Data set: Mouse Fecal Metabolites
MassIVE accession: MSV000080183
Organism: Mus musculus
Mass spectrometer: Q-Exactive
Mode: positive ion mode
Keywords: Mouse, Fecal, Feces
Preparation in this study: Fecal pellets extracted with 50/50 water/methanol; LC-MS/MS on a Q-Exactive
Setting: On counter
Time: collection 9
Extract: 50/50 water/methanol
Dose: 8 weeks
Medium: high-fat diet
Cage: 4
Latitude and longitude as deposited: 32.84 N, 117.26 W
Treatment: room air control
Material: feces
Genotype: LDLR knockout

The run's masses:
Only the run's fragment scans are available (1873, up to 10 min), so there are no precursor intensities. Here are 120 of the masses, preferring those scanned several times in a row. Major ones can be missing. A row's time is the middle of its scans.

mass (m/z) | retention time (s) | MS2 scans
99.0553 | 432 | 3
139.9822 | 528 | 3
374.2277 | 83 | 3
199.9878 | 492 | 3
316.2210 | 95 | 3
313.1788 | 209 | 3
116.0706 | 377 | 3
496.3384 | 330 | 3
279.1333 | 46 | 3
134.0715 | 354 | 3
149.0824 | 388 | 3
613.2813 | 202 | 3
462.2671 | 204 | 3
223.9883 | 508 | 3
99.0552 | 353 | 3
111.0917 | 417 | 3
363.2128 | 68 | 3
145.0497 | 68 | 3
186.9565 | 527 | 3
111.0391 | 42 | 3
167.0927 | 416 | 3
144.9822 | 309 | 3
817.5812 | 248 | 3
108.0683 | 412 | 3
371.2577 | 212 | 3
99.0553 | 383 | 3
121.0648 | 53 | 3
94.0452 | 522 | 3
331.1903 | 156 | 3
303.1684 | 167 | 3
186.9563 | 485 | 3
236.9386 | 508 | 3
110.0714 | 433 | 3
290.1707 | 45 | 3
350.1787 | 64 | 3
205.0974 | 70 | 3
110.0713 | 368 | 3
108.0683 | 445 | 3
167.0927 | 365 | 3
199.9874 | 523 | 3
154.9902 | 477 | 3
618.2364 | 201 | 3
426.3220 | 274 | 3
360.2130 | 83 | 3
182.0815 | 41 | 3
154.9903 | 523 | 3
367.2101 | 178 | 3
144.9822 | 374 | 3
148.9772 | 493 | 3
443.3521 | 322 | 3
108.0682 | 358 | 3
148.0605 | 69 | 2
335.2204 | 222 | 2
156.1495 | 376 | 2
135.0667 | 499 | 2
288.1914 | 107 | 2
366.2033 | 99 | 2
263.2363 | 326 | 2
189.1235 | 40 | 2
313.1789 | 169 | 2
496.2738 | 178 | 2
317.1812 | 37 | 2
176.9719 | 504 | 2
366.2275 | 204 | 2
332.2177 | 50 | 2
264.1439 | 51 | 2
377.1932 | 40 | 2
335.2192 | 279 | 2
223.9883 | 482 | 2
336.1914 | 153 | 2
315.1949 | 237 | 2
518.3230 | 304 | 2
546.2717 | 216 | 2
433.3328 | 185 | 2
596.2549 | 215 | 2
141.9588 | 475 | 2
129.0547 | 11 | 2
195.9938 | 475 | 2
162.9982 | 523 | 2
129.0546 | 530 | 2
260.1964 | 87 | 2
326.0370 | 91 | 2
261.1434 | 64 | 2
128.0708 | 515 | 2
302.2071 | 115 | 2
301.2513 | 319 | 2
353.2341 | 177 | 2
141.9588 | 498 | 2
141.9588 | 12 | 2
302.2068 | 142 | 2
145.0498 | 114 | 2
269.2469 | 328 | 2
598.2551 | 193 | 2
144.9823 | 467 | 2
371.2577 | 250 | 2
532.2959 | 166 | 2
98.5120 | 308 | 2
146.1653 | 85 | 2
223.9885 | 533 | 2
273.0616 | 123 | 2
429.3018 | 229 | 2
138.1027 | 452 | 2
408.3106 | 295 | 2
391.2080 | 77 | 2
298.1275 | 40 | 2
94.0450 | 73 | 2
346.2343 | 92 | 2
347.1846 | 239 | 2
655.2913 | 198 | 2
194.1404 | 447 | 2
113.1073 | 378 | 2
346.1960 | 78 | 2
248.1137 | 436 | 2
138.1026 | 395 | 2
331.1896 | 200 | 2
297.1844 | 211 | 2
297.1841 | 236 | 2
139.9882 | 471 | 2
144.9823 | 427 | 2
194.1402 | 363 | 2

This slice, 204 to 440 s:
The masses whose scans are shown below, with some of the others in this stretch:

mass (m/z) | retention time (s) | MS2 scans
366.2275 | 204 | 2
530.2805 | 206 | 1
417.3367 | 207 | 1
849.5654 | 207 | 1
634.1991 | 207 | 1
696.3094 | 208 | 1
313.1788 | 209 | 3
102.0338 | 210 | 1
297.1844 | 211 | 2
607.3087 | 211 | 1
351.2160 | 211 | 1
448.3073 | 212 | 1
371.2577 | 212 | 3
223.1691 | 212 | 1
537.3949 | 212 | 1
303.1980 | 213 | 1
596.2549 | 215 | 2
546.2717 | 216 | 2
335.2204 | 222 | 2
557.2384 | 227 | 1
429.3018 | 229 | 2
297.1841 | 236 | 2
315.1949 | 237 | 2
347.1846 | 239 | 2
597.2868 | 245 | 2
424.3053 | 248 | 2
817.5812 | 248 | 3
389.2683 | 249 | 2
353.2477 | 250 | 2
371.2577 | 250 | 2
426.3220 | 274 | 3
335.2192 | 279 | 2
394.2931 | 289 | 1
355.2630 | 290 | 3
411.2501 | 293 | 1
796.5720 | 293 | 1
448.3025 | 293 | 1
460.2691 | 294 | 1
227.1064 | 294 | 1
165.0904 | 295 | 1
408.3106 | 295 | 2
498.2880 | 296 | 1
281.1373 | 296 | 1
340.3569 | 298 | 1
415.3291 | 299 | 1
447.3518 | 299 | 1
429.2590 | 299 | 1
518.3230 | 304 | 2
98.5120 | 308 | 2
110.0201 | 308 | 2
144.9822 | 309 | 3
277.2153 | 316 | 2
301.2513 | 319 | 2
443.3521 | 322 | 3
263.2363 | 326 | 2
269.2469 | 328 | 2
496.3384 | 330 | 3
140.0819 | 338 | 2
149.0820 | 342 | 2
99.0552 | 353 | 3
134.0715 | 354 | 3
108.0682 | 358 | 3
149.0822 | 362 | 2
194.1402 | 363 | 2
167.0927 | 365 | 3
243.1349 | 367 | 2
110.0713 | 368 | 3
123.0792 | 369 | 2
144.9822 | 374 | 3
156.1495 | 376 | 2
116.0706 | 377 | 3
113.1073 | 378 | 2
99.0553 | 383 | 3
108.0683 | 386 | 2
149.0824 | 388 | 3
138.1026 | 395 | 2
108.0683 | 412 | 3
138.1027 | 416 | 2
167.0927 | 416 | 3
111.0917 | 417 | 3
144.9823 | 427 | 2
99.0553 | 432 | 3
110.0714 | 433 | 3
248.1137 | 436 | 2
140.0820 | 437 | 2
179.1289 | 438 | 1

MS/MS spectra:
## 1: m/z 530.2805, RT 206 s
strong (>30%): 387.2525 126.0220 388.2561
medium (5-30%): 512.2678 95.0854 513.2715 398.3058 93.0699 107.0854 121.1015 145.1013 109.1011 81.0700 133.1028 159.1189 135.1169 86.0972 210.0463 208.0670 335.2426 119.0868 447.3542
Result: Ion formula probably C26H44NO8S+. (p = 0.88).
Assigned peaks:
- 512.2678 = C26H42NO7S+
- 398.3058 = C23H44NO2S+
- 387.2525 = C24H35O4+
- 159.1189 = C9H19S+
- 145.1013 = C11H13+
- 135.1169 = C10H15+
- 126.0220 = C2H8NO3S+
- 121.1015 = C9H13+
- 119.0868 = C9H11+
- 109.1011 = C8H13+
- 107.0854 = C8H11+
- 95.0854 = C7H11+
- 93.0699 = C7H9+
- 86.0972 = C5H12N+
- 81.0700 = C6H9+

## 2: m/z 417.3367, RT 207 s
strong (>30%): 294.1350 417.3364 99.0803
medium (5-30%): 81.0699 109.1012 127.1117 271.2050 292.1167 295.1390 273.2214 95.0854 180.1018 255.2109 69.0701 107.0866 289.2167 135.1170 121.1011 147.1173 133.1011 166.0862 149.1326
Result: The ion is C27H45O3+. (p = 0.92). Likely class: Steroids and steroid derivatives.
Assigned peaks:
- 417.3364 = precursor
- 289.2167 = C19H29O2+
- 273.2214 = C19H29O+
- 271.2050 = C19H27O+
- 255.2109 = C19H27+
- 149.1326 = C11H17+
- 147.1173 = C11H15+
- 135.1170 = C10H15+
- 133.1011 = C10H13+
- 127.1117 = C8H15O+
- 121.1011 = C9H13+
- 109.1012 = C8H13+
- 107.0866 = C8H11+
- 99.0803 = C6H11O+
- 95.0854 = C7H11+
- 81.0699 = C6H9+
- 69.0701 = C5H9+

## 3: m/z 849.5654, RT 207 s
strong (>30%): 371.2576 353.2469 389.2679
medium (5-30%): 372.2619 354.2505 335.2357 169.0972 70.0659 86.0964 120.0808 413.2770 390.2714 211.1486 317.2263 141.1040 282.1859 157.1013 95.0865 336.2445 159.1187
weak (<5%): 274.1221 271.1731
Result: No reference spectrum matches. No formula scored well. Small ions: 157.1013 C12H13+, 120.0808 C8H10N+, 95.0865 C7H11+, 86.0964 C5H12N+, 70.0659 C4H8N+.

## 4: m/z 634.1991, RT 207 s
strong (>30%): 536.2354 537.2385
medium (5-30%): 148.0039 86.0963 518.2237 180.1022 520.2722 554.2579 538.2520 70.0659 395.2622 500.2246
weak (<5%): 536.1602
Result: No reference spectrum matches. No formula scored well. Small ions: 86.0963 C5H12N+, 70.0659 C4H8N+.

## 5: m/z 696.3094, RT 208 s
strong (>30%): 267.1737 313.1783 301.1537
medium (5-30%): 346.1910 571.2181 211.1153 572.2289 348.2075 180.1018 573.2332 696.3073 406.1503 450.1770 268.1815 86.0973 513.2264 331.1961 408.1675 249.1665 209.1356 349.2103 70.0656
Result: Ion C35H46N5O8S+, likely [M+H]+ of C35H45N5O8S; structure open. (p = 0.76). Likely class: Tetrapyrroles and derivatives.
Assigned peaks:
- 696.3073 = precursor
- 249.1665 = C16H25S+
- 211.1153 = C12H19OS+
- 209.1356 = C13H21S+
- 180.1018 = C10H14NO2+
- 86.0973 = C5H12N+
- 70.0656 = C4H8N+

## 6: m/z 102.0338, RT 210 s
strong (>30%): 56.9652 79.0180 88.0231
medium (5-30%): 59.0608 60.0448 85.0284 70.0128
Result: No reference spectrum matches. No formula scored well.

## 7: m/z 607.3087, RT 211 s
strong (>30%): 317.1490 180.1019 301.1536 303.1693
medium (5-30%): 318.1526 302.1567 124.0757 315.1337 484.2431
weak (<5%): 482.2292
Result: Ion C33H43N4O7+, likely [M+H]+ of C33H42N4O7; structure open. (p = 0.75).
Assigned peaks:
- 484.2431 = C26H34N3O6+
- 317.1490 = C17H21N2O4+
- 315.1337 = C17H19N2O4+
- 303.1693 = C17H23N2O3+
- 301.1536 = C17H21N2O3+
- 180.1019 = C10H14NO2+
- 124.0757 = C7H10NO+

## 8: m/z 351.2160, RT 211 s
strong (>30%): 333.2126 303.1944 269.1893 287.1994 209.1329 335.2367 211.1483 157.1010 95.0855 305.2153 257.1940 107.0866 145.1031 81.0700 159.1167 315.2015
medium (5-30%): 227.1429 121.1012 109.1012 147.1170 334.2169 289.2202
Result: Ion C20H31O5+, likely [M+H]+ of C20H30O5; structure open. (p = 0.91).
Assigned peaks:
- 303.1944 = C19H27O3+
- 287.1994 = C19H27O2+
- 269.1893 = C19H25O+
- 159.1167 = C12H15+
- 157.1010 = C12H13+
- 147.1170 = C11H15+
- 121.1012 = C9H13+
- 109.1012 = C8H13+
- 107.0866 = C8H11+
- 95.0855 = C7H11+
- 81.0700 = C6H9+

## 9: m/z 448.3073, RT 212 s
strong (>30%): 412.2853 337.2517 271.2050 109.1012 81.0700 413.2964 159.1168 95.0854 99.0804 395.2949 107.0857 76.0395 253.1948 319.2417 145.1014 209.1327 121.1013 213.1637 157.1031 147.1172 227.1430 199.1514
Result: The ion is C26H42NO5+. A better scan would help confirm this. (p = 0.94).
Assigned peaks:
- 412.2853 = C26H38NO3+
- 337.2517 = C24H33O+
- 319.2417 = C24H31+
- 271.2050 = C19H27O+
- 253.1948 = C19H25+
- 227.1430 = C16H19O+
- 213.1637 = C16H21+
- 209.1327 = C16H17+
- 159.1168 = C12H15+
- 147.1172 = C11H15+
- 145.1014 = C11H13+
- 121.1013 = C9H13+
- 109.1012 = C8H13+
- 107.0857 = C8H11+
- 99.0804 = C6H11O+
- 95.0854 = C7H11+
- 81.0700 = C6H9+
- 76.0395 = C2H6NO2+

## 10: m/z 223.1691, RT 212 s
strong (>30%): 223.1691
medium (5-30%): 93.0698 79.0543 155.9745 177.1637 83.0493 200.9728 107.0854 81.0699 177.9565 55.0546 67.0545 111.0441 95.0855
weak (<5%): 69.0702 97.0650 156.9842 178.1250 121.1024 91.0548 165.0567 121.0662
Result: Ion C14H23O2+, likely [M+H]+ of C14H22O2; structure open. (p = 0.72).
Assigned peaks:
- 223.1691 = precursor
- 177.1637 = C13H21+
- 121.1024 = C9H13+
- 111.0441 = C6H7O2+
- 107.0854 = C8H11+
- 97.0650 = C6H9O+
- 95.0855 = C7H11+
- 93.0698 = C7H9+
- 91.0548 = C7H7+
- 83.0493 = C5H7O+
- 81.0699 = C6H9+
- 79.0543 = C6H7+
- 69.0702 = C5H9+
- 67.0545 = C5H7+
- 55.0546 = C4H7+

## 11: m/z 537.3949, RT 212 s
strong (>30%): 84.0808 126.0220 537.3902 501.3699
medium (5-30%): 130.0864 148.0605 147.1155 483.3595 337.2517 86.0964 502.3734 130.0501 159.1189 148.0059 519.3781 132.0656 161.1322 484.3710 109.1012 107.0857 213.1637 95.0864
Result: Ion formula probably C30H53N2O6+. (p = 0.55).
Assigned peaks:
- 537.3902 = precursor
- 519.3781 = C30H51N2O5+
- 501.3699 = C30H49N2O4+
- 483.3595 = C30H47N2O3+
- 213.1637 = C16H21+
- 161.1322 = C12H17+
- 148.0605 = C5H10NO4+
- 147.1155 = C11H15+
- 132.0656 = C5H10NO3+
- 130.0864 = C6H12NO2+
- 130.0501 = C5H8NO3+
- 109.1012 = C8H13+
- 107.0857 = C8H11+
- 95.0864 = C7H11+
- 86.0964 = C5H12N+
- 84.0808 = C5H10N+
Possible structures for C30H52N2O6 [M+H]+ (probability):
- Lys-CA, CC(CCC(=O)NC(CCCCN)C(=O)O)C1CCC2C3C(O)CC4CC(O)CCC4(C)C3CC(O)C12C 0.07
- Lys-bMCA, CC(CCC(=O)NC(CCCCN)C(=O)O)C1CCC2C3C(O)C(O)C4CC(O)CCC4(C)C3CCC12C (in silico) 0.07
- something else 0.86

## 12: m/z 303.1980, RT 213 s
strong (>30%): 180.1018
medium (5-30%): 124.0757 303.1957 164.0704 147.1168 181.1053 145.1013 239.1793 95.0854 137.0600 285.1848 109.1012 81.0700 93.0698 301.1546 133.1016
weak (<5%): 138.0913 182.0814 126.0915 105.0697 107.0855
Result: Ion formula probably C19H27O3+. A better scan would help confirm this. Some main peaks are unassigned, so the spectrum may be mixed.

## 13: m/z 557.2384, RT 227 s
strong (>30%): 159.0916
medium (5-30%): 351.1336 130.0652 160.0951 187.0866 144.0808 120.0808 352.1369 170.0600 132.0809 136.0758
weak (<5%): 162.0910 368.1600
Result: Ion C31H33N4O6+, likely [M+H]+ of C31H32N4O6; structure open. (p = 0.77).
Assigned peaks:
- 368.1600 = C20H22N3O4+
- 351.1336 = C20H19N2O4+
- 187.0866 = C11H11N2O+
- 170.0600 = C11H8NO+
- 162.0910 = C10H12NO+
- 159.0916 = C10H11N2+
- 144.0808 = C10H10N+
- 136.0758 = C8H10NO+
- 132.0809 = C9H10N+
- 130.0652 = C9H8N+
- 120.0808 = C8H10N+

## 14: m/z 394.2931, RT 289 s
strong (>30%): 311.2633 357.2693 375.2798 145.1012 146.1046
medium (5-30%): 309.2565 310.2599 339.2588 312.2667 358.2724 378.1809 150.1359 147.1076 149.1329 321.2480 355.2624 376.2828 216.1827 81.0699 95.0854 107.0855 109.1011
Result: The ion is C23H40NO4+. A better scan would help confirm this.

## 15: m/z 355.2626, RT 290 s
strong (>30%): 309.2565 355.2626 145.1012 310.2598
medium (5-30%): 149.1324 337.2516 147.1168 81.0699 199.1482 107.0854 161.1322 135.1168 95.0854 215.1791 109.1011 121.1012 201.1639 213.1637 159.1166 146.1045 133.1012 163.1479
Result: Likely 12-Ketolithocholic acid, CC(CCC(=O)O)C1CCC2C3CCC4CC(O)CCC4(C)C3CC(=O)C12C (C24H38O4, [M+H-2H2O]+). (p = 0.71).
Assigned peaks:
- 355.2626 = precursor
- 337.2516 = C24H33O+
- 309.2565 = C23H33+
- 215.1791 = C16H23+
- 213.1637 = C16H21+
- 201.1639 = C15H21+
- 199.1482 = C15H19+
- 163.1479 = C12H19+
- 161.1322 = C12H17+
- 159.1166 = C12H15+
- 149.1324 = C11H17+
- 147.1168 = C11H15+
- 145.1012 = C11H13+
- 135.1168 = C10H15+
- 133.1012 = C10H13+
- 121.1012 = C9H13+
- 109.1011 = C8H13+
- 107.0854 = C8H11+
- 95.0854 = C7H11+
- 81.0699 = C6H9+
Possible structures for C24H38O4 [M+H-2H2O]+ (probability):
- 12-Ketolithocholic acid, CC(CCC(=O)O)C1CCC2C3CCC4CC(O)CCC4(C)C3CC(=O)C12C 0.71
- something else 0.29

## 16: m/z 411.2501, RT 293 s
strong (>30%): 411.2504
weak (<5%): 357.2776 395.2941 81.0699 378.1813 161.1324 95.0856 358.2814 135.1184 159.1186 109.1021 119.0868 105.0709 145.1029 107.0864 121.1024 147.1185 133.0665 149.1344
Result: Ion formula probably C24H36NaO4+. A better scan would help confirm this.

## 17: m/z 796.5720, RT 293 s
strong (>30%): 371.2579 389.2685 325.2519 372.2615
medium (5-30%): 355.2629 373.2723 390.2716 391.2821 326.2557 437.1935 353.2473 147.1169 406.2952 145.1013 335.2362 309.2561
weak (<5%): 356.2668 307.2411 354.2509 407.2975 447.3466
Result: Ion formula probably C48H78NO8+. (p = 0.61).
Assigned peaks:
- 447.3466 = C28H47O4+
- 406.2952 = C24H40NO4+
- 391.2821 = C24H39O4+
- 389.2685 = C24H37O4+
- 373.2723 = C24H37O3+
- 371.2579 = C24H35O3+
- 355.2629 = C24H35O2+
- 353.2473 = C24H33O2+
- 335.2362 = C24H31O+
- 325.2519 = C23H33O+
- 309.2561 = C23H33+
- 307.2411 = C23H31+
- 147.1169 = C11H15+
- 145.1013 = C11H13+
Possible structures for C48H74O8 [M+NH4]+ (probability):
- CC(CCC(=O)O)C1CCC2C3CCC4CC(OC(=O)CCC(C)C5CCC6C7C(O)CC8CC(O)CCC8(C)C7CC(=O)C56C)CCC4(C)C3CC(=O)C12C (in silico) 0.13
- something else 0.87

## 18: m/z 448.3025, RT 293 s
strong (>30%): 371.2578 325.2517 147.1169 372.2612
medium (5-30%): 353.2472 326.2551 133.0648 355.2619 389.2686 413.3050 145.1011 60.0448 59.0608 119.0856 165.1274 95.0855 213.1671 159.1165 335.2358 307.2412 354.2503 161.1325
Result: Ion C26H42NO5+, likely [M+NH4]+ of C26H38O5; structure open. (p = 0.86). Likely class: Steroids and steroid derivatives.
Assigned peaks:
- 389.2686 = C24H37O4+
- 371.2578 = C24H35O3+
- 355.2619 = C24H35O2+
- 353.2472 = C24H33O2+
- 335.2358 = C24H31O+
- 325.2517 = C23H33O+
- 307.2412 = C23H31+
- 165.1274 = C11H17O+
- 161.1325 = C12H17+
- 159.1165 = C12H15+
- 147.1169 = C11H15+
- 145.1011 = C11H13+
- 133.0648 = C9H9O+
- 119.0856 = C9H11+
- 95.0855 = C7H11+

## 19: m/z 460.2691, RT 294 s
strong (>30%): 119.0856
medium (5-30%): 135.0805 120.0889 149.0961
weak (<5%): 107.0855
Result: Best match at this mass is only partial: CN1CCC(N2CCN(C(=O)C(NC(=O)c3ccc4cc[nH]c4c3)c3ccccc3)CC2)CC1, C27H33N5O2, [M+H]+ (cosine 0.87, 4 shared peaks). No formula scored well. Small ions: 119.0856 C9H11+.

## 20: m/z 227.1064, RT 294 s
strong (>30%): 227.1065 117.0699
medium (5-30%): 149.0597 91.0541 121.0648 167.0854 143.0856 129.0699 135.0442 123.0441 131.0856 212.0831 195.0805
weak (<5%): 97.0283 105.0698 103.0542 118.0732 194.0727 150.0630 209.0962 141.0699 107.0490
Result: [M+H]+ of C15H14O2; best candidate, uncertain: Pinosylvin methyl ether, COc1cc(O)cc(C=Cc2ccccc2)c1. (p = 0.65). Likely class: Stilbenes.
Assigned peaks:
- 227.1065 = precursor
- 209.0962 = C15H13O+
- 195.0805 = C14H11O+
- 167.0854 = C13H11+
- 149.0597 = C9H9O2+
- 143.0856 = C11H11+
- 141.0699 = C11H9+
- 135.0442 = C8H7O2+
- 131.0856 = C10H11+
- 129.0699 = C10H9+
- 123.0441 = C7H7O2+
- 121.0648 = C8H9O+
- 117.0699 = C9H9+
- 107.0490 = C7H7O+
- 105.0698 = C8H9+
- 103.0542 = C8H7+
- 97.0283 = C5H5O2+
- 91.0541 = C7H7+
Possible structures for C15H14O2 [M+H]+ (probability):
- Pinosylvin methyl ether, COc1cc(O)cc(C=Cc2ccccc2)c1 0.65
- C=C1C(OC)=CC(=O)C1C=Cc1ccccc1 0.04
- 5-methoxy-2-[(E)-2-phenylethenyl]phenol, COc1ccc(C=Cc2ccccc2)c(O)c1 0.03
- something else 0.28

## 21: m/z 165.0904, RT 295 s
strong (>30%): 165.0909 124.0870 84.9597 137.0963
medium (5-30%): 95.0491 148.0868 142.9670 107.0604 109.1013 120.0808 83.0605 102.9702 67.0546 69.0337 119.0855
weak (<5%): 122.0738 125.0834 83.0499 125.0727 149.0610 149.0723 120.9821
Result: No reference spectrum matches. No formula scored well. Precursor loses CO to 137.0963, CH2O2 to 119.0855. Small ions: 120.0808 C8H10N+, 119.0855 C9H11+, 109.1013 C8H13+, 83.0499 C5H7O+, 67.0546 C5H7+.

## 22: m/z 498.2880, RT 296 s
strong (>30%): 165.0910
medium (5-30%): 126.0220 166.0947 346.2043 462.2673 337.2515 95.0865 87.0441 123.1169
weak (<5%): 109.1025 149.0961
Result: Ion C26H44NO6S+, likely [M+H]+ of C26H43NO6S; structure open. (p = 0.85). Likely class: Prenol lipids.
Assigned peaks:
- 462.2673 = C26H40NO4S+
- 346.2043 = C17H32NO4S+
- 337.2515 = C24H33O+
- 165.0910 = C10H13O2+
- 149.0961 = C10H13O+
- 126.0220 = C2H8NO3S+
- 123.1169 = C9H15+
- 109.1025 = C8H13+
- 95.0865 = C7H11+
- 87.0441 = C4H7O2+
Possible structures for C26H43NO6S [M+H]+ (probability):
- Cc1c(C)c2c(c(C)c1O)CCC(C)(CCCC(C)CCCC(C)C(=O)NCCS(=O)(=O)O)O2 (in silico) 0.15
- something else 0.85

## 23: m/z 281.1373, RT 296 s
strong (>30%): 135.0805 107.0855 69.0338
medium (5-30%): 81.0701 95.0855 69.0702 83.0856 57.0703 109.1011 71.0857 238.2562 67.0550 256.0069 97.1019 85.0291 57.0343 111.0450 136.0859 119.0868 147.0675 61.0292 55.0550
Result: Ion formula probably C15H21O5+. (p = 0.89).
Assigned peaks:
- 135.0805 = C9H11O+
- 119.0868 = C9H11+
- 111.0450 = C6H7O2+
- 109.1011 = C8H13+
- 107.0855 = C8H11+
- 97.1019 = C7H13+
- 95.0855 = C7H11+
- 85.0291 = C4H5O2+
- 83.0856 = C6H11+
- 81.0701 = C6H9+
- 71.0857 = C5H11+
- 69.0702 = C5H9+
- 69.0338 = C4H5O+
- 67.0550 = C5H7+
- 61.0292 = C2H5O2+
- 57.0703 = C4H9+
- 57.0343 = C3H5O+
- 55.0550 = C4H7+

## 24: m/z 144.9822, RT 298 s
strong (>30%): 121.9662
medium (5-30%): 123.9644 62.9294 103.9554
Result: Likely inorganic or metal-containing ion. (p = 0.80)

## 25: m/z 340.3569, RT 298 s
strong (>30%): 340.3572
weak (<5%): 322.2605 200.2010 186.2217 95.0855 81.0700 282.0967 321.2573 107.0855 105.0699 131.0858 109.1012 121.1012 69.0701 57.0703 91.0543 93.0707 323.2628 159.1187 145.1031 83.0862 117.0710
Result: The ion is C22H46NO+. (p = 0.92).
Assigned peaks:
- 340.3572 = precursor
- 200.2010 = C12H26NO+
- 186.2217 = C12H28N+
- 121.1012 = C9H13+
- 109.1012 = C8H13+
- 107.0855 = C8H11+
- 95.0855 = C7H11+
- 93.0707 = C7H9+
- 83.0862 = C6H11+
- 81.0700 = C6H9+
- 69.0701 = C5H9+
- 57.0703 = C4H9+
Possible structures for C22H46NO [M]+ (probability):
- CCCCCCCCCC[N+](C)(C)CCCCCCCCC(C)=O (in silico) 0.12
- something else 0.88

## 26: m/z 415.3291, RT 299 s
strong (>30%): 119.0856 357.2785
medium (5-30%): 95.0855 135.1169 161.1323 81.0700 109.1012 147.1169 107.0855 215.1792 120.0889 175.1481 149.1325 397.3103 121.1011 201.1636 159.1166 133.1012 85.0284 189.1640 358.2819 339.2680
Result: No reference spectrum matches. Candidate ion formulas, none certain: C26H43N2O2+ 0.13. Small ions: 161.1323 C12H17+, 159.1166 C12H15+, 149.1325 C11H17+, 147.1169 C11H15+, 135.1169 C10H15+, 133.1012 C10H13+, 121.1011 C9H13+, 119.0856 C9H11+, 109.1012 C8H13+, 107.0855 C8H11+, 95.0855 C7H11+, 85.0284 C4H5O2+, 81.0700 C6H9+.

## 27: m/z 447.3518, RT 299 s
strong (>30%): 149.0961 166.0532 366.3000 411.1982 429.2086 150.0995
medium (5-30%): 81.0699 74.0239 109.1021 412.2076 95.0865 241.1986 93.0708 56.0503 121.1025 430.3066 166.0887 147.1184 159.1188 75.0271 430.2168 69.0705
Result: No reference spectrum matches. No formula scored well. Small ions: 121.1025 C9H13+, 109.1021 C8H13+, 95.0865 C7H11+, 93.0708 C7H9+, 81.0699 C6H9+, 74.0239 C2H4NO2+, 69.0705 C5H9+, 56.0503 C3H6N+.

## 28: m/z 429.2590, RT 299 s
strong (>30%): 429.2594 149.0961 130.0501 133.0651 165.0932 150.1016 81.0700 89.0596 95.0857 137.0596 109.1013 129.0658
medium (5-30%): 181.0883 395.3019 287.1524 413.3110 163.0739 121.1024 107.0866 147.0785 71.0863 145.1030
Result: Ion C24H38NaO5+, likely [M+Na]+ of C24H38O5; structure open. (p = 0.89). Likely class: Steroids and steroid derivatives. Another ion of the same compound would help confirm this.
Assigned peaks:
- 429.2594 = precursor
- 163.0739 = C8H12NaO2+
- 149.0961 = C10H13O+
- 147.0785 = C8H12NaO+
- 137.0596 = C8H9O2+
- 133.0651 = C9H9O+
- 121.1024 = C9H13+
- 109.1013 = C8H13+
- 107.0866 = C8H11+
- 95.0857 = C7H11+
- 81.0700 = C6H9+
- 71.0863 = C5H11+

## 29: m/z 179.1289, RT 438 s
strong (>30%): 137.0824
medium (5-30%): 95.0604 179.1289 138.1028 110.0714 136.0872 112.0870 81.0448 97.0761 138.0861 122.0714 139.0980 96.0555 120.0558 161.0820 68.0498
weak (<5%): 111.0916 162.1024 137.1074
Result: Ion C9H15N4+, likely [M+H]+ of C9H14N4; structure open. (p = 0.71).
Assigned peaks:
- 179.1289 = precursor
- 162.1024 = C9H12N3+
- 139.0980 = C6H11N4+
- 138.1028 = C7H12N3+
- 137.1074 = C8H13N2+
- 137.0824 = C6H9N4+
- 136.0872 = C7H10N3+
- 122.0714 = C6H8N3+
- 120.0558 = C6H6N3+
- 112.0870 = C5H10N3+
- 111.0916 = C6H11N2+
- 110.0714 = C5H8N3+
- 97.0761 = C5H9N2+
- 96.0555 = C4H6N3+
- 95.0604 = C5H7N2+
- 81.0448 = C4H5N2+
- 68.0498 = C4H6N+

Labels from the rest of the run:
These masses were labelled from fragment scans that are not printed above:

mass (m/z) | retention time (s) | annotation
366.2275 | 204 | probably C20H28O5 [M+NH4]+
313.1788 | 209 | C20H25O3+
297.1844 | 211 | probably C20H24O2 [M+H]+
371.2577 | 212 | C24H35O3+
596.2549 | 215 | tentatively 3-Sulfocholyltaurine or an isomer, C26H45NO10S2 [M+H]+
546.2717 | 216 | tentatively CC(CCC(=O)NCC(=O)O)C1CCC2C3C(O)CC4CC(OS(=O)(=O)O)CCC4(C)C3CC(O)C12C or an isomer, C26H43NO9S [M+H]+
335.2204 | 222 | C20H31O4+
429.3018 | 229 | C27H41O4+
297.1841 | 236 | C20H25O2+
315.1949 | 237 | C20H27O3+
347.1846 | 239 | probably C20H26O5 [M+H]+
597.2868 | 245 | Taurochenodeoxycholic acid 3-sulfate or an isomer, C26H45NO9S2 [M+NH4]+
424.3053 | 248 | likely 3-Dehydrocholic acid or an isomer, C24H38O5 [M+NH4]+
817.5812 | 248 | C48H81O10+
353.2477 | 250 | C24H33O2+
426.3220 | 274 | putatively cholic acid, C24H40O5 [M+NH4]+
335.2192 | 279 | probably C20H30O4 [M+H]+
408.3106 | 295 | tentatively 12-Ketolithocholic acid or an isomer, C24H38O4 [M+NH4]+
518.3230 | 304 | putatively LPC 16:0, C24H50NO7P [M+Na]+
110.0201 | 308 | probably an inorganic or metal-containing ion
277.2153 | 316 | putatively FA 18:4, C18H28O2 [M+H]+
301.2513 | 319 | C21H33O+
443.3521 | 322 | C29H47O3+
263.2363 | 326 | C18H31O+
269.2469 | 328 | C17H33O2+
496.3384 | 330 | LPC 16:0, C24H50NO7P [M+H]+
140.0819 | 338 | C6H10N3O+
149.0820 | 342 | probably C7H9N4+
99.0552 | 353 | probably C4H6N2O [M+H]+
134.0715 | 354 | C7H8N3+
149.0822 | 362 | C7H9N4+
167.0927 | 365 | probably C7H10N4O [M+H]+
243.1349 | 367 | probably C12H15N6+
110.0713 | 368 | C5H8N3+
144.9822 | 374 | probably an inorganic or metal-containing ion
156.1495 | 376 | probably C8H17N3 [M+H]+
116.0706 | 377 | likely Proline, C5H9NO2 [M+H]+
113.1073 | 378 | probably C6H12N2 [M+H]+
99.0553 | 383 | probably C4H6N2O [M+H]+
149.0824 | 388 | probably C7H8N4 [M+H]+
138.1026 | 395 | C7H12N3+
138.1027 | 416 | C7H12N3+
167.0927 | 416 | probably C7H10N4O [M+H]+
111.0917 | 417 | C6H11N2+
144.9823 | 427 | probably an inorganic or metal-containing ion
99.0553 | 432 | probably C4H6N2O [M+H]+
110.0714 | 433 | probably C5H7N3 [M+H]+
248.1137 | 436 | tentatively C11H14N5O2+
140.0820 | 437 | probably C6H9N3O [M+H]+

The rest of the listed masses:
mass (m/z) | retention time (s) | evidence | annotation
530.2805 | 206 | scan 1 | tentatively C26H44NO8S+
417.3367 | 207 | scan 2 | C27H45O3+
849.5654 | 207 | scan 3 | not assigned
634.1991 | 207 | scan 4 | not assigned
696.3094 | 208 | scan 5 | probably C35H45N5O8S [M+H]+
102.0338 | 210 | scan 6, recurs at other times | not assigned (perhaps background, or a peak's tail)
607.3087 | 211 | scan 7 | probably C33H42N4O7 [M+H]+
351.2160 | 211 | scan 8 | probably C20H30O5 [M+H]+
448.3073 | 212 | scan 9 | probably C26H42NO5+
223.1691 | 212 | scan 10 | probably C14H22O2 [M+H]+
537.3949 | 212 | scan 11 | tentatively C30H53N2O6+
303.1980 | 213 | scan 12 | tentatively C19H27O3+ (the spectrum may be mixed)
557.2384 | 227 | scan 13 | probably C31H32N4O6 [M+H]+
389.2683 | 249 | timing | probably [M+H-H2O]+ of the molecule that gives 424.3053 (likely 3-Dehydrocholic acid or an isomer)
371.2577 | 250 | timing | probably [M+H-2H2O]+ of the molecule that gives 424.3053 (likely 3-Dehydrocholic acid or an isomer)
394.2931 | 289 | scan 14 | probably C23H40NO4+
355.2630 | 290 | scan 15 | likely 12-Ketolithocholic acid, C24H38O4 [M+H-2H2O]+
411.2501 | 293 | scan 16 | tentatively C24H36NaO4+
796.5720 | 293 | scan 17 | tentatively C48H78NO8+
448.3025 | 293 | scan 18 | probably C26H38O5 [M+NH4]+
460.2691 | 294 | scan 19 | not assigned
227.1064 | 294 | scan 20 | tentatively Pinosylvin methyl ether, C15H14O2 [M+H]+
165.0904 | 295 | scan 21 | not assigned
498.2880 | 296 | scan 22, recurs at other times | probably C26H43NO6S [M+H]+ (perhaps background, or a peak's tail)
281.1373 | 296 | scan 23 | tentatively C15H21O5+
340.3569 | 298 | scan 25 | C22H46NO+
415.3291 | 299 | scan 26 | not assigned
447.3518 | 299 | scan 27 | not assigned
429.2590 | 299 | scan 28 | probably C24H38O5 [M+Na]+
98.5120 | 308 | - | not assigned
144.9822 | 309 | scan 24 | probably an inorganic or metal-containing ion
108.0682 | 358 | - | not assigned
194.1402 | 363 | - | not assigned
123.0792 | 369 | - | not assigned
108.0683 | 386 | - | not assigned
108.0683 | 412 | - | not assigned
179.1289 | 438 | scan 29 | probably C9H14N4 [M+H]+

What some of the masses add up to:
- At 248 s, 3 masses probably come from one molecule, likely 3-Dehydrocholic acid or an isomer (C24H38O5): 424.3053 [M+NH4]+, 389.2683 [M+H-H2O]+ and 371.2577 [M+H-2H2O]+.